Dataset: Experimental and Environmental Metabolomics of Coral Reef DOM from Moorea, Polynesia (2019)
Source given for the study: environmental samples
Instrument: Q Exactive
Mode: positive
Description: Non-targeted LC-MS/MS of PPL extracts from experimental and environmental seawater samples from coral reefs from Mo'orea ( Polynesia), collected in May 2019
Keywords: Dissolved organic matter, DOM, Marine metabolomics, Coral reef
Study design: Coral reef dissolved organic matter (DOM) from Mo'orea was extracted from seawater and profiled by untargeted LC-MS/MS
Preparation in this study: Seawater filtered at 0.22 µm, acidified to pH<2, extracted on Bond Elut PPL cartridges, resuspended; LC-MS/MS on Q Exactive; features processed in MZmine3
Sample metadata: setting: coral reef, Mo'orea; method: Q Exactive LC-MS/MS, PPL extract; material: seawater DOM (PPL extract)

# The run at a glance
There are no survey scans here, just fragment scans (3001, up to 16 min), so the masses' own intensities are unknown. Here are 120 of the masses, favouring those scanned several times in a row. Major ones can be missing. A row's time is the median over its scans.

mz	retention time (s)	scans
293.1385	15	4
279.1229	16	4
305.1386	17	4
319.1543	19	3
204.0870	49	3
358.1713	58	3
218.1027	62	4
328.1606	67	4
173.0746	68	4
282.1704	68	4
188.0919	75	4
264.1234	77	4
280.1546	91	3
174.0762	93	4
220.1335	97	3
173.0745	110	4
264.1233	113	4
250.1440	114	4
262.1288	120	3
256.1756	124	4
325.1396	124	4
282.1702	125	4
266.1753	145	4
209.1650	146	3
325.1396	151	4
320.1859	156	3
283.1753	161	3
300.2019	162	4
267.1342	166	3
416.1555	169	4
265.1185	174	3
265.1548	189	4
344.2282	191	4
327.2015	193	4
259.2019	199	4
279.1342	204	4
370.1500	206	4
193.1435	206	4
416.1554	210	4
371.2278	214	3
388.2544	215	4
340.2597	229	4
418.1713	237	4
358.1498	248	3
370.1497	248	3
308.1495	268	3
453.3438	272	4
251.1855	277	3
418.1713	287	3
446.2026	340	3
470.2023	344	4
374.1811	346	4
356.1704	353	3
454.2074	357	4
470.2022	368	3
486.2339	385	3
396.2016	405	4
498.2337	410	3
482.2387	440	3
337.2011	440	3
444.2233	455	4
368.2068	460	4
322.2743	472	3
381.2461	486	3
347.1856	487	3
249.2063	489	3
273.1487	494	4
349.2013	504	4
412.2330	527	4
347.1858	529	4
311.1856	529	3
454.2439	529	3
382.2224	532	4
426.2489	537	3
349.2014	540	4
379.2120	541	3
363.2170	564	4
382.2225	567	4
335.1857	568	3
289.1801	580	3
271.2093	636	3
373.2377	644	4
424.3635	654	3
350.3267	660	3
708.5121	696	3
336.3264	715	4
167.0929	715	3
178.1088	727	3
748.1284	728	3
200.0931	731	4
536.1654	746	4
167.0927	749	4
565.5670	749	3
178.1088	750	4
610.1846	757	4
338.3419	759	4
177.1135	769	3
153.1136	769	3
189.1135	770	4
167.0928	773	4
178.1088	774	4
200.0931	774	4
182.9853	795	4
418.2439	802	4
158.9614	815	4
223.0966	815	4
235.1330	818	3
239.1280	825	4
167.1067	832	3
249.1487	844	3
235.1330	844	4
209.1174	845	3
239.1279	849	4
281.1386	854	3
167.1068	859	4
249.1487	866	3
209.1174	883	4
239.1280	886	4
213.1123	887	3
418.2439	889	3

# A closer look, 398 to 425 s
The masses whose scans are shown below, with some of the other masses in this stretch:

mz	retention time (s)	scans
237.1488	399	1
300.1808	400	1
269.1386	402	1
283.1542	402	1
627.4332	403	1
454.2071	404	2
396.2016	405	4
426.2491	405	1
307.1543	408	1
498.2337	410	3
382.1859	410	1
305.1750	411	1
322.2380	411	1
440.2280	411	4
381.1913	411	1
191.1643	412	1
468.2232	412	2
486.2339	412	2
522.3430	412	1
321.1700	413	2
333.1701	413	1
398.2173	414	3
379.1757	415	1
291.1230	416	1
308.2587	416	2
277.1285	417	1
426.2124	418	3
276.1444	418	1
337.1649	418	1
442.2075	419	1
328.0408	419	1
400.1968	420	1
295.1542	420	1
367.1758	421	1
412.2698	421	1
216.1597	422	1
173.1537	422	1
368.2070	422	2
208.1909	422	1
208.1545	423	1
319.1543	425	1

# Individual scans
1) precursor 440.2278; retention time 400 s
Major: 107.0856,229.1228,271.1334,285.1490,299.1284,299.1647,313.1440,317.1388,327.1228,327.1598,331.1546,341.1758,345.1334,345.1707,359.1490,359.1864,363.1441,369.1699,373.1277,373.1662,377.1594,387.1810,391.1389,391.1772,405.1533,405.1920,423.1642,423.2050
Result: Ion C22H34NO8+, likely [M+NH4]+ of C22H30O8; structure open.
Peak formulas, by exact mass:
- 405.1920 C22H29O7+ loss of H2O + NH3
- 387.1810 C22H27O6+ loss of 2 H2O + NH3
- 377.1594 C20H25O7+
- 373.1662 C21H25O6+
- 369.1699 C22H25O5+
- 363.1441 C19H23O7+
- 359.1864 C21H27O5+
- 359.1490 C20H23O6+
- 345.1707 C20H25O5+
- 345.1334 C19H21O6+
- 341.1758 C21H25O4+
- 331.1546 C19H23O5+
- 327.1598 C20H23O4+
- 327.1228 C19H19O5+
- 313.1440 C19H21O4+
- 299.1647 C19H23O3+
- 229.1228 C15H17O2+
- 107.0856 C8H11+

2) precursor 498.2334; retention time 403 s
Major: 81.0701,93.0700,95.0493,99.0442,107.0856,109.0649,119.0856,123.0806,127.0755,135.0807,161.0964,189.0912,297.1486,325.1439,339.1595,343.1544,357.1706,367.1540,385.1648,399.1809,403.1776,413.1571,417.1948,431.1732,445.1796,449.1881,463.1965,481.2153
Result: Ion C24H36NO10+, likely [M+NH4]+ of C24H32O10; structure open.
Peak formulas, by exact mass:
- 463.1965 C24H31O9+ loss of H2O + NH3
- 399.1809 C23H27O6+
- 385.1648 C22H25O6+
- 367.1540 C22H23O5+
- 357.1706 C21H25O5+
- 339.1595 C21H23O4+
- 189.0912 C12H13O2+
- 161.0964 C11H13O+
- 135.0807 C9H11O+
- 127.0755 C7H11O2+
- 123.0806 C8H11O+
- 119.0856 C9H11+
- 109.0649 C7H9O+
- 107.0856 C8H11+
- 99.0442 C5H7O2+
- 95.0493 C6H7O+
- 93.0700 C7H9+
- 81.0701 C6H9+

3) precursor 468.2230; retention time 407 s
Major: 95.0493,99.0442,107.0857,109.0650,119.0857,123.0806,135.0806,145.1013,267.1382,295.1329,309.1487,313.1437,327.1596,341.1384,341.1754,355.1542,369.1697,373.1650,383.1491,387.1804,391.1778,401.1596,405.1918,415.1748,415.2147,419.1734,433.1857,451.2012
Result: Ion C23H34NO9+, likely [M+NH4]+ of C23H30O9; structure open.
Peak formulas, by exact mass:
- 433.1857 C23H29O8+ loss of H2O + NH3
- 415.1748 C23H27O7+ loss of 2 H2O + NH3
- 405.1918 C22H29O7+ loss of CH5NO2
- 401.1596 C22H25O7+
- 387.1804 C22H27O6+
- 383.1491 C22H23O6+
- 373.1650 C21H25O6+
- 369.1697 C22H25O5+
- 355.1542 C21H23O5+
- 341.1754 C21H25O4+
- 341.1384 C20H21O5+
- 327.1596 C20H23O4+
- 309.1487 C20H21O3+
- 135.0806 C9H11O+
- 123.0806 C8H11O+
- 119.0857 C9H11+
- 109.0650 C7H9O+
- 107.0857 C8H11+
- 99.0442 C5H7O2+
- 95.0493 C6H7O+

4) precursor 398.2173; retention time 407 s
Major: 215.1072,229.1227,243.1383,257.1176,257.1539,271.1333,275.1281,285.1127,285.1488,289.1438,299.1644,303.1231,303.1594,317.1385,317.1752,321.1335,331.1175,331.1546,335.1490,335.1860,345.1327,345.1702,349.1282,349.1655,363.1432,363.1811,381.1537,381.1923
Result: Ion C20H32NO7+, likely [M+NH4]+ of C20H28O7; structure open.
Peak formulas, by exact mass:
- 381.1923 C20H29O7+ loss of NH3
- 363.1811 C20H27O6+ loss of H2O + NH3
- 349.1655 C19H25O6+
- 345.1702 C20H25O5+ loss of 2 H2O + NH3
- 335.1860 C19H27O5+ loss of CH5NO2
- 335.1490 C18H23O6+
- 331.1546 C19H23O5+
- 321.1335 C17H21O6+
- 317.1752 C19H25O4+
- 317.1385 C18H21O5+
- 303.1594 C18H23O4+
- 303.1231 C17H19O5+
- 299.1644 C19H23O3+
- 289.1438 C17H21O4+
- 285.1488 C18H21O3+
- 285.1127 C17H17O4+
- 271.1333 C17H19O3+
- 257.1539 C17H21O2+
- 215.1072 C14H15O2+

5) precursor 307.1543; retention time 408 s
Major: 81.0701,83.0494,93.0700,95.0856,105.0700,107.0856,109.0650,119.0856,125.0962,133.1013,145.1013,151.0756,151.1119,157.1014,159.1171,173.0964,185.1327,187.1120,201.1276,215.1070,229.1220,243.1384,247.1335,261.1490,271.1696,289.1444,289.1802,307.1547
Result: Composition C17H23O5+; not identified further.
Peak formulas, by exact mass:
- 307.1547 precursor
- 289.1444 C17H21O4+ loss of H2O
- 261.1490 C16H21O3+ loss of CH2O2
- 247.1335 C15H19O3+ loss of C2H4O2
- 243.1384 C16H19O2+ loss of CH2O2 + H2O
- 229.1220 C15H17O2+ loss of C2H6O3
- 215.1070 C14H15O2+ loss of C3H8O3
- 201.1276 C14H17O+ loss of C3H6O4
- 187.1120 C13H15O+ loss of C4H8O4
- 185.1327 C14H17+ loss of C3H6O5
- 173.0964 C12H13O+ loss of C5H10O4
- 159.1171 C12H15+ loss of C5H8O5
- 157.1014 C12H13+ loss of C5H10O5
- 151.1119 C10H15O+ loss of C7H8O4
- 151.0756 C9H11O2+ loss of C8H12O3
- 125.0962 C8H13O+ loss of C9H10O4
- 119.0856 C9H11+ loss of C8H12O5
- 109.0650 C7H9O+ loss of C10H14O4
- 107.0856 C8H11+
- 105.0700 C8H9+
- 95.0856 C7H11+
- 93.0700 C7H9+
- 83.0494 C5H7O+
- 81.0701 C6H9+

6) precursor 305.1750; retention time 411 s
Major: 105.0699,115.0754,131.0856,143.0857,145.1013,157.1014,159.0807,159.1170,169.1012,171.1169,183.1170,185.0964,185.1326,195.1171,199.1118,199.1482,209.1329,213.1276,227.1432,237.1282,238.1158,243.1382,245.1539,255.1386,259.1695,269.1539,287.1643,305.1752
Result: Composition C18H25O4+; not identified further.
Peak formulas, by exact mass:
- 305.1752 precursor
- 287.1643 C18H23O3+ loss of H2O
- 269.1539 C18H21O2+ loss of 2 H2O
- 259.1695 C17H23O2+ loss of CH2O2
- 255.1386 C17H19O2+
- 245.1539 C16H21O2+ loss of C2H4O2
- 243.1382 C16H19O2+ loss of C2H6O2
- 237.1282 C17H17O+
- 227.1432 C16H19O+ loss of C2H6O3
- 213.1276 C15H17O+ loss of C3H8O3
- 209.1329 C16H17+
- 199.1482 C15H19+ loss of C3H6O4
- 199.1118 C14H15O+ loss of C4H10O3
- 195.1171 C15H15+
- 185.1326 C14H17+ loss of C4H8O4
- 185.0964 C13H13O+ loss of C5H12O3
- 183.1170 C14H15+ loss of C4H10O4
- 171.1169 C13H15+ loss of C5H10O4
- 169.1012 C13H13+ loss of C5H12O4
- 159.1170 C12H15+ loss of C6H10O4
- 159.0807 C11H11O+ loss of C7H14O3
- 157.1014 C12H13+ loss of C6H12O4
- 143.0857 C11H11+ loss of C7H14O4
- 131.0856 C10H11+ loss of C8H14O4
- 115.0754 C6H11O2+ loss of C12H14O2
- 105.0699 C8H9+

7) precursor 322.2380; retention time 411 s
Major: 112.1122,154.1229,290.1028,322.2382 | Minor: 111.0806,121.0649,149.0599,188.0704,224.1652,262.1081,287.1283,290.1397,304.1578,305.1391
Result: Composition C19H32NO3+; not identified further.
Peak formulas, by exact mass:
- 322.2382 precursor
- 154.1229 C9H16NO+ loss of C10H16O2
- 149.0599 C9H9O2+ loss of C10H23NO
- 112.1122 C7H14N+
- 111.0806 C7H11O+

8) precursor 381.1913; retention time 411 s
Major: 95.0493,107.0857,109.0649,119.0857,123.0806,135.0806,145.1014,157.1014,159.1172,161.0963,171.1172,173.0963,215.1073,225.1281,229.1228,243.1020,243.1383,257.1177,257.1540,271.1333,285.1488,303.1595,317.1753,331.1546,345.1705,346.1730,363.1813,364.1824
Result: Composition C20H29O7+; not identified further.
Peak formulas, by exact mass:
- 363.1813 C20H27O6+ loss of H2O
- 345.1705 C20H25O5+ loss of 2 H2O
- 331.1546 C19H23O5+
- 317.1753 C19H25O4+ loss of CH2O2 + H2O
- 303.1595 C18H23O4+ loss of C2H6O3
- 285.1488 C18H21O3+
- 271.1333 C17H19O3+
- 257.1540 C17H21O2+ loss of C3H8O5
- 243.1383 C16H19O2+ loss of C4H10O5
- 229.1228 C15H17O2+ loss of C5H12O5
- 215.1073 C14H15O2+ loss of C6H14O5
- 173.0963 C12H13O+
- 171.1172 C13H15+
- 161.0963 C11H13O+
- 159.1172 C12H15+
- 157.1014 C12H13+
- 135.0806 C9H11O+
- 123.0806 C8H11O+
- 119.0857 C9H11+
- 109.0649 C7H9O+
- 107.0857 C8H11+
- 95.0493 C6H7O+

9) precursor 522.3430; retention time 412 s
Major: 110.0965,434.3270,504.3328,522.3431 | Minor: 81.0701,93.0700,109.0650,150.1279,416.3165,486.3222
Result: Composition C29H48NO7+; not identified further.
Peak formulas, by exact mass:
- 522.3431 precursor
- 504.3328 C29H46NO6+ loss of H2O
- 486.3222 C29H44NO5+ loss of 2 H2O
- 434.3270 C26H44NO4+ loss of C3H4O3
- 416.3165 C26H42NO3+ loss of C3H6O4
- 110.0965 C7H12N+
- 93.0700 C7H9+

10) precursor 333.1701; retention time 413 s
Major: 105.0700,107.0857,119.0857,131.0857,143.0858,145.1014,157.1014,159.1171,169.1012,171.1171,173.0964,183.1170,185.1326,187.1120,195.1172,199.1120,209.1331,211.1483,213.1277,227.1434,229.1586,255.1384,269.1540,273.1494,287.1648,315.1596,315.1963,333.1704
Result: Composition C19H25O5+; not identified further.
Peak formulas, by exact mass:
- 333.1704 precursor
- 315.1596 C19H23O4+ loss of H2O
- 287.1648 C18H23O3+ loss of CH2O2
- 273.1494 C17H21O3+ loss of C2H4O2
- 269.1540 C18H21O2+ loss of CH2O2 + H2O
- 255.1384 C17H19O2+ loss of C2H6O3
- 229.1586 C16H21O+ loss of C3H4O4
- 227.1434 C16H19O+ loss of C3H6O4
- 213.1277 C15H17O+ loss of C4H8O4
- 211.1483 C16H19+ loss of C3H6O5
- 209.1331 C16H17+ loss of C3H8O5
- 199.1120 C14H15O+ loss of C5H10O4
- 195.1172 C15H15+ loss of C4H10O5
- 187.1120 C13H15O+ loss of C6H10O4
- 185.1326 C14H17+ loss of C5H8O5
- 183.1170 C14H15+ loss of C5H10O5
- 173.0964 C12H13O+ loss of C7H12O4
- 171.1171 C13H15+ loss of C6H10O5
- 169.1012 C13H13+ loss of C6H12O5
- 159.1171 C12H15+ loss of C7H10O5
- 157.1014 C12H13+ loss of C7H12O5
- 143.0858 C11H11+ loss of C8H14O5
- 131.0857 C10H11+
- 119.0857 C9H11+
- 107.0857 C8H11+
- 105.0700 C8H9+

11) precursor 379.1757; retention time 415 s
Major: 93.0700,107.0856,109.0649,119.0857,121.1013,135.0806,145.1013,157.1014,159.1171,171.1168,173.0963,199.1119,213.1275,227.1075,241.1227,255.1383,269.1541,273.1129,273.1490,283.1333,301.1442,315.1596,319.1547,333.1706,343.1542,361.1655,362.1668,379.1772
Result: Composition C20H27O7+; not identified further.
Peak formulas, by exact mass:
- 379.1772 precursor
- 361.1655 C20H25O6+ loss of H2O
- 343.1542 C20H23O5+ loss of 2 H2O
- 333.1706 C19H25O5+ loss of CH2O2
- 319.1547 C18H23O5+ loss of C2H4O2
- 315.1596 C19H23O4+ loss of CH2O2 + H2O
- 301.1442 C18H21O4+ loss of C2H6O3
- 283.1333 C18H19O3+
- 273.1490 C17H21O3+ loss of C3H6O4
- 273.1129 C16H17O4+ loss of C4H10O3
- 269.1541 C18H21O2+ loss of C2H6O5
- 255.1383 C17H19O2+ loss of C3H8O5
- 241.1227 C16H17O2+ loss of C4H10O5
- 227.1075 C15H15O2+ loss of C5H12O5
- 213.1275 C15H17O+ loss of C5H10O6
- 199.1119 C14H15O+ loss of C6H12O6
- 173.0963 C12H13O+
- 171.1168 C13H15+
- 159.1171 C12H15+
- 157.1014 C12H13+
- 135.0806 C9H11O+
- 121.1013 C9H13+
- 119.0857 C9H11+
- 109.0649 C7H9O+
- 107.0856 C8H11+
- 93.0700 C7H9+

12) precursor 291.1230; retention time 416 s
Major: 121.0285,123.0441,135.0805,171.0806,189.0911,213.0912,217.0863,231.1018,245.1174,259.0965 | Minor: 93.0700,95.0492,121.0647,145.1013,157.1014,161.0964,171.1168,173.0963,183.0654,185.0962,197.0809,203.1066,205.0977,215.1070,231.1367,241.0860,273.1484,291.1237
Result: Composition C16H19O5+; not identified further.
Peak formulas, by exact mass:
- 291.1237 precursor
- 259.0965 C15H15O4+ loss of CH4O
- 245.1174 C15H17O3+ loss of CH2O2
- 241.0860 C15H13O3+
- 231.1018 C14H15O3+ loss of C2H4O2
- 217.0863 C13H13O3+ loss of C3H6O2
- 213.0912 C14H13O2+ loss of C2H6O3
- 203.1066 C13H15O2+ loss of C3H4O3
- 197.0809 C10H13O4+ loss of C6H6O
- 189.0911 C12H13O2+ loss of C4H6O3
- 185.0962 C13H13O+ loss of C3H6O4
- 183.0654 C9H11O4+ loss of C7H8O
- 171.1168 C13H15+ loss of C3H4O5
- 171.0806 C12H11O+ loss of C4H8O4
- 161.0964 C11H13O+ loss of C5H6O4
- 157.1014 C12H13+ loss of C4H6O5
- 135.0805 C9H11O+ loss of C7H8O4
- 123.0441 C7H7O2+ loss of C9H12O3
- 121.0647 C8H9O+ loss of C8H10O4
- 121.0285 C7H5O2+ loss of C9H14O3
- 95.0492 C6H7O+ loss of C10H12O4
- 93.0700 C7H9+ loss of C9H10O5

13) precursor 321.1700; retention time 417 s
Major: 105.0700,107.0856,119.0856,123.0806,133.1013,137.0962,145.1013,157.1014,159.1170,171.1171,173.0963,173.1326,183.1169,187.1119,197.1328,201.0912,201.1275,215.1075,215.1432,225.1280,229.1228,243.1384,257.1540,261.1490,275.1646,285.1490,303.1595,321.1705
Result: Composition C18H25O5+; not identified further.
Peak formulas, by exact mass:
- 321.1705 precursor
- 303.1595 C18H23O4+ loss of H2O
- 285.1490 C18H21O3+ loss of 2 H2O
- 275.1646 C17H23O3+ loss of CH2O2
- 261.1490 C16H21O3+ loss of C2H4O2
- 257.1540 C17H21O2+ loss of CH2O2 + H2O
- 243.1384 C16H19O2+ loss of C2H6O3
- 229.1228 C15H17O2+ loss of C3H8O3
- 225.1280 C16H17O+
- 215.1432 C15H19O+ loss of C3H6O4
- 215.1075 C14H15O2+ loss of C4H10O3
- 201.1275 C14H17O+ loss of C4H8O4
- 201.0912 C13H13O2+ loss of C5H12O3
- 197.1328 C15H17+ loss of C3H8O5
- 187.1119 C13H15O+ loss of C5H10O4
- 183.1169 C14H15+ loss of C4H10O5
- 173.1326 C13H17+ loss of C5H8O5
- 173.0963 C12H13O+ loss of C6H12O4
- 171.1171 C13H15+ loss of C5H10O5
- 159.1170 C12H15+ loss of C6H10O5
- 157.1014 C12H13+ loss of C6H12O5
- 137.0962 C9H13O+ loss of C9H12O4
- 123.0806 C8H11O+ loss of C10H14O4
- 119.0856 C9H11+
- 107.0856 C8H11+
- 105.0700 C8H9+

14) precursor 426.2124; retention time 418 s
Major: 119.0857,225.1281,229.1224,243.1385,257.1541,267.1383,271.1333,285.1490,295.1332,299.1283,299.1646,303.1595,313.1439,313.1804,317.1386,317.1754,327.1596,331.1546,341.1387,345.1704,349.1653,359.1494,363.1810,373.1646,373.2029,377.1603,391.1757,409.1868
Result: Ion C21H32NO8+, likely [M+NH4]+ of C21H28O8; structure open.
Peak formulas, by exact mass:
- 409.1868 C21H29O8+ loss of NH3
- 391.1757 C21H27O7+ loss of H2O + NH3
- 377.1603 C20H25O7+
- 373.1646 C21H25O6+ loss of 2 H2O + NH3
- 363.1810 C20H27O6+ loss of CH5NO2
- 359.1494 C20H23O6+
- 349.1653 C19H25O6+ loss of C2H7NO2
- 345.1704 C20H25O5+
- 341.1387 C20H21O5+
- 331.1546 C19H23O5+
- 327.1596 C20H23O4+
- 317.1754 C19H25O4+ loss of C2H7NO4
- 317.1386 C18H21O5+
- 313.1804 C20H25O3+
- 313.1439 C19H21O4+
- 303.1595 C18H23O4+ loss of C3H9NO4
- 299.1646 C19H23O3+
- 299.1283 C18H19O4+
- 295.1332 C19H19O3+
- 285.1490 C18H21O3+
- 267.1383 C18H19O2+
- 257.1541 C17H21O2+ loss of C4H11NO6
- 243.1385 C16H19O2+ loss of C5H13NO6
- 229.1224 C15H17O2+ loss of C6H15NO6
- 225.1281 C16H17O+
- 119.0857 C9H11+

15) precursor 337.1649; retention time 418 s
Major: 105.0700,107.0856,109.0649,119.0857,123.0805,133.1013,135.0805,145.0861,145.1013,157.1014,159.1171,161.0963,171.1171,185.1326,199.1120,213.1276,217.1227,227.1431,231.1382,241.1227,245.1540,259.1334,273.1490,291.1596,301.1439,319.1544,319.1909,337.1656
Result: Composition C18H25O6+; not identified further.
Peak formulas, by exact mass:
- 337.1656 precursor
- 319.1544 C18H23O5+ loss of H2O
- 301.1439 C18H21O4+ loss of 2 H2O
- 291.1596 C17H23O4+ loss of CH2O2
- 273.1490 C17H21O3+ loss of CH2O2 + H2O
- 259.1334 C16H19O3+ loss of C2H6O3
- 245.1540 C16H21O2+ loss of C2H4O4
- 241.1227 C16H17O2+
- 231.1382 C15H19O2+ loss of C3H6O4
- 227.1431 C16H19O+ loss of C2H6O5
- 217.1227 C14H17O2+ loss of C4H8O4
- 213.1276 C15H17O+ loss of C3H8O5
- 199.1120 C14H15O+ loss of C4H10O5
- 185.1326 C14H17+ loss of C4H8O6
- 171.1171 C13H15+ loss of C5H10O6
- 161.0963 C11H13O+ loss of C7H12O5
- 159.1171 C12H15+ loss of C6H10O6
- 157.1014 C12H13+ loss of C6H12O6
- 135.0805 C9H11O+
- 123.0805 C8H11O+
- 119.0857 C9H11+
- 109.0649 C7H9O+
- 107.0856 C8H11+
- 105.0700 C8H9+

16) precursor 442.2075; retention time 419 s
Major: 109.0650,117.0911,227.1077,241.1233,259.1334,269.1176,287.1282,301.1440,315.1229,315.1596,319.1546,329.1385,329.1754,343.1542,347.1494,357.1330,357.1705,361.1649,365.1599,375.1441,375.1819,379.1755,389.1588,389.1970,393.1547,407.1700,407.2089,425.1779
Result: Ion C21H32NO9+, likely [M+NH4]+ of C21H28O9; structure open.
Peak formulas, by exact mass:
- 407.1700 C21H27O8+ loss of H2O + NH3
- 393.1547 C20H25O8+
- 389.1588 C21H25O7+ loss of 2 H2O + NH3
- 379.1755 C20H27O7+ loss of CH5NO2
- 375.1441 C20H23O7+
- 365.1599 C19H25O7+ loss of C2H7NO2
- 361.1649 C20H25O6+
- 357.1330 C20H21O6+
- 347.1494 C19H23O6+
- 343.1542 C20H23O5+
- 329.1754 C20H25O4+
- 329.1385 C19H21O5+
- 319.1546 C18H23O5+ loss of C3H9NO4
- 315.1596 C19H23O4+
- 315.1229 C18H19O5+
- 301.1440 C18H21O4+
- 259.1334 C16H19O3+ loss of C5H13NO6
- 241.1233 C16H17O2+
- 227.1077 C15H15O2+
- 117.0911 C6H13O2+
- 109.0650 C7H9O+

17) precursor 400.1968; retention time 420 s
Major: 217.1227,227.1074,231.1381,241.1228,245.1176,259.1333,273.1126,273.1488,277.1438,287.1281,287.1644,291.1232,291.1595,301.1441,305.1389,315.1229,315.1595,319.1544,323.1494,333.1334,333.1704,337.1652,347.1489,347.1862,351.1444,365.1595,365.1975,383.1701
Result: Ion C19H30NO8+, likely [M+NH4]+ of C19H26O8; structure open.
Peak formulas, by exact mass:
- 383.1701 C19H27O8+ loss of NH3
- 365.1595 C19H25O7+ loss of H2O + NH3
- 351.1444 C18H23O7+
- 347.1489 C19H23O6+ loss of 2 H2O + NH3
- 337.1652 C18H25O6+ loss of CH5NO2
- 333.1334 C18H21O6+
- 323.1494 C17H23O6+ loss of C2H7NO2
- 319.1544 C18H23O5+
- 315.1229 C18H19O5+
- 305.1389 C17H21O5+
- 301.1441 C18H21O4+
- 291.1595 C17H23O4+ loss of C2H7NO4
- 291.1232 C16H19O5+
- 287.1644 C18H23O3+
- 287.1281 C17H19O4+
- 277.1438 C16H21O4+ loss of C3H9NO4
- 273.1488 C17H21O3+
- 273.1126 C16H17O4+
- 259.1333 C16H19O3+
- 241.1228 C16H17O2+
- 231.1381 C15H19O2+ loss of C4H11NO6
- 217.1227 C14H17O2+ loss of C5H13NO6

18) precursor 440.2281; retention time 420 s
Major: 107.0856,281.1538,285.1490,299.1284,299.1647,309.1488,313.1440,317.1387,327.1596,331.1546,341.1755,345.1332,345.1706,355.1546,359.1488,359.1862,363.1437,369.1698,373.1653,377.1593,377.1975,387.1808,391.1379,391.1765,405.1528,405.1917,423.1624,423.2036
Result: Ion C22H34NO8+, likely [M+NH4]+ of C22H30O8; structure open.
Peak formulas, by exact mass:
- 405.1917 C22H29O7+ loss of H2O + NH3
- 391.1765 C21H27O7+
- 387.1808 C22H27O6+ loss of 2 H2O + NH3
- 377.1975 C21H29O6+ loss of CH5NO2
- 377.1593 C20H25O7+
- 373.1653 C21H25O6+
- 369.1698 C22H25O5+
- 363.1437 C19H23O7+
- 359.1862 C21H27O5+
- 359.1488 C20H23O6+
- 355.1546 C21H23O5+
- 345.1706 C20H25O5+
- 345.1332 C19H21O6+
- 341.1755 C21H25O4+
- 331.1546 C19H23O5+
- 327.1596 C20H23O4+
- 313.1440 C19H21O4+
- 309.1488 C20H21O3+
- 299.1647 C19H23O3+
- 281.1538 C19H21O2+
- 107.0856 C8H11+

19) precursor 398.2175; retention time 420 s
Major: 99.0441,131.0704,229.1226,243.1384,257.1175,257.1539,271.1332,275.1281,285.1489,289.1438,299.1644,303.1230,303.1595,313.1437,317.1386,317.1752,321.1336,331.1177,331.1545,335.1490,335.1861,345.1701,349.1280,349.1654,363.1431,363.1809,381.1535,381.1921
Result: Ion C20H32NO7+, likely [M+NH4]+ of C20H28O7; structure open.
Peak formulas, by exact mass:
- 381.1921 C20H29O7+ loss of NH3
- 363.1809 C20H27O6+ loss of H2O + NH3
- 349.1654 C19H25O6+
- 345.1701 C20H25O5+ loss of 2 H2O + NH3
- 335.1861 C19H27O5+ loss of CH5NO2
- 335.1490 C18H23O6+
- 331.1545 C19H23O5+
- 321.1336 C17H21O6+
- 317.1752 C19H25O4+
- 317.1386 C18H21O5+
- 313.1437 C19H21O4+
- 303.1595 C18H23O4+
- 303.1230 C17H19O5+
- 299.1644 C19H23O3+
- 289.1438 C17H21O4+
- 285.1489 C18H21O3+
- 271.1332 C17H19O3+
- 257.1539 C17H21O2+
- 131.0704 C6H11O3+
- 99.0441 C5H7O2+

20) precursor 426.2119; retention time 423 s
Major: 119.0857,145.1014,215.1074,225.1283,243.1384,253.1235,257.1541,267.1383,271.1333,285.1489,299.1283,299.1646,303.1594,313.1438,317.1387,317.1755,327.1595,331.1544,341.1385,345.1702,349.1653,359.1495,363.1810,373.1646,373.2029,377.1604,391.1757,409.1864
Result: Ion C21H32NO8+, likely [M+NH4]+ of C21H28O8; structure open.
Peak formulas, by exact mass:
- 409.1864 C21H29O8+ loss of NH3
- 391.1757 C21H27O7+ loss of H2O + NH3
- 377.1604 C20H25O7+
- 373.1646 C21H25O6+ loss of 2 H2O + NH3
- 363.1810 C20H27O6+ loss of CH5NO2
- 359.1495 C20H23O6+
- 349.1653 C19H25O6+ loss of C2H7NO2
- 345.1702 C20H25O5+
- 341.1385 C20H21O5+
- 331.1544 C19H23O5+
- 327.1595 C20H23O4+
- 317.1755 C19H25O4+ loss of C2H7NO4
- 317.1387 C18H21O5+
- 313.1438 C19H21O4+
- 303.1594 C18H23O4+ loss of C3H9NO4
- 299.1646 C19H23O3+
- 299.1283 C18H19O4+
- 285.1489 C18H21O3+
- 267.1383 C18H19O2+
- 257.1541 C17H21O2+ loss of C4H11NO6
- 243.1384 C16H19O2+ loss of C5H13NO6
- 225.1283 C16H17O+
- 215.1074 C14H15O2+
- 119.0857 C9H11+

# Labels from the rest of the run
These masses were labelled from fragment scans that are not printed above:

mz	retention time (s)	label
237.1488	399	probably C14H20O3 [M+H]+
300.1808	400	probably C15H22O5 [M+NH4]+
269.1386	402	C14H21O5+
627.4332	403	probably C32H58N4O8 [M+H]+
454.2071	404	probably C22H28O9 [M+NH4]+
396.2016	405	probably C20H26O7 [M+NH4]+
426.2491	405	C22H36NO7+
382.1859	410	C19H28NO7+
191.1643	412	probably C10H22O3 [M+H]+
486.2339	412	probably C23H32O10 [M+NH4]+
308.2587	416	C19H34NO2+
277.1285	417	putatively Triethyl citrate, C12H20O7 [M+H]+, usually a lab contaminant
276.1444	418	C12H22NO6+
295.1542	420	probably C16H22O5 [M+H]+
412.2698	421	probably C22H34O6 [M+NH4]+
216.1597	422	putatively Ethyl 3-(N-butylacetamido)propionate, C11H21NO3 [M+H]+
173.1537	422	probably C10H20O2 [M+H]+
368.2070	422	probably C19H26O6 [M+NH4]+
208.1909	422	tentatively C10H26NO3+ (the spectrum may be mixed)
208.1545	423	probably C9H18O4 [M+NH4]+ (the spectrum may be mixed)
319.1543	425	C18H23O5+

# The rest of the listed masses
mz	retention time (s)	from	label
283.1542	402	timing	probably [M+H]+ of the molecule that gives 300.1808 (C15H22O5)
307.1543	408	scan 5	C17H23O5+
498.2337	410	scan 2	probably C24H32O10 [M+NH4]+
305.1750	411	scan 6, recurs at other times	C18H25O4+ (perhaps background, or a peak's tail)
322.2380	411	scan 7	C19H32NO3+
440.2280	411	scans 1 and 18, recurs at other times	probably C22H30O8 [M+NH4]+ (perhaps background, or a peak's tail)
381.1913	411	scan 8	C20H29O7+
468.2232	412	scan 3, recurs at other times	probably C23H30O9 [M+NH4]+ (perhaps background, or a peak's tail)
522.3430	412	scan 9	C29H48NO7+
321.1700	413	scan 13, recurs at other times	C18H25O5+ (perhaps background, or a peak's tail)
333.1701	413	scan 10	C19H25O5+
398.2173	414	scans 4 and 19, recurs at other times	probably C20H28O7 [M+NH4]+ (perhaps background, or a peak's tail)
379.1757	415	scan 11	C20H27O7+
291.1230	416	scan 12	C16H19O5+
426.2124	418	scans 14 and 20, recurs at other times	probably C21H28O8 [M+NH4]+ (perhaps background, or a peak's tail)
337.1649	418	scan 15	C18H25O6+
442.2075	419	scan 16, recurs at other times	probably C21H28O9 [M+NH4]+ (perhaps background, or a peak's tail)
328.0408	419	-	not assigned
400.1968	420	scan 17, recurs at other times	probably C19H26O8 [M+NH4]+ (perhaps background, or a peak's tail)
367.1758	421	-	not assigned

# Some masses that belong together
- At 400 s, 2 masses probably come from one molecule, C15H22O5: 300.1808 [M+NH4]+ and 283.1542 [M+H]+.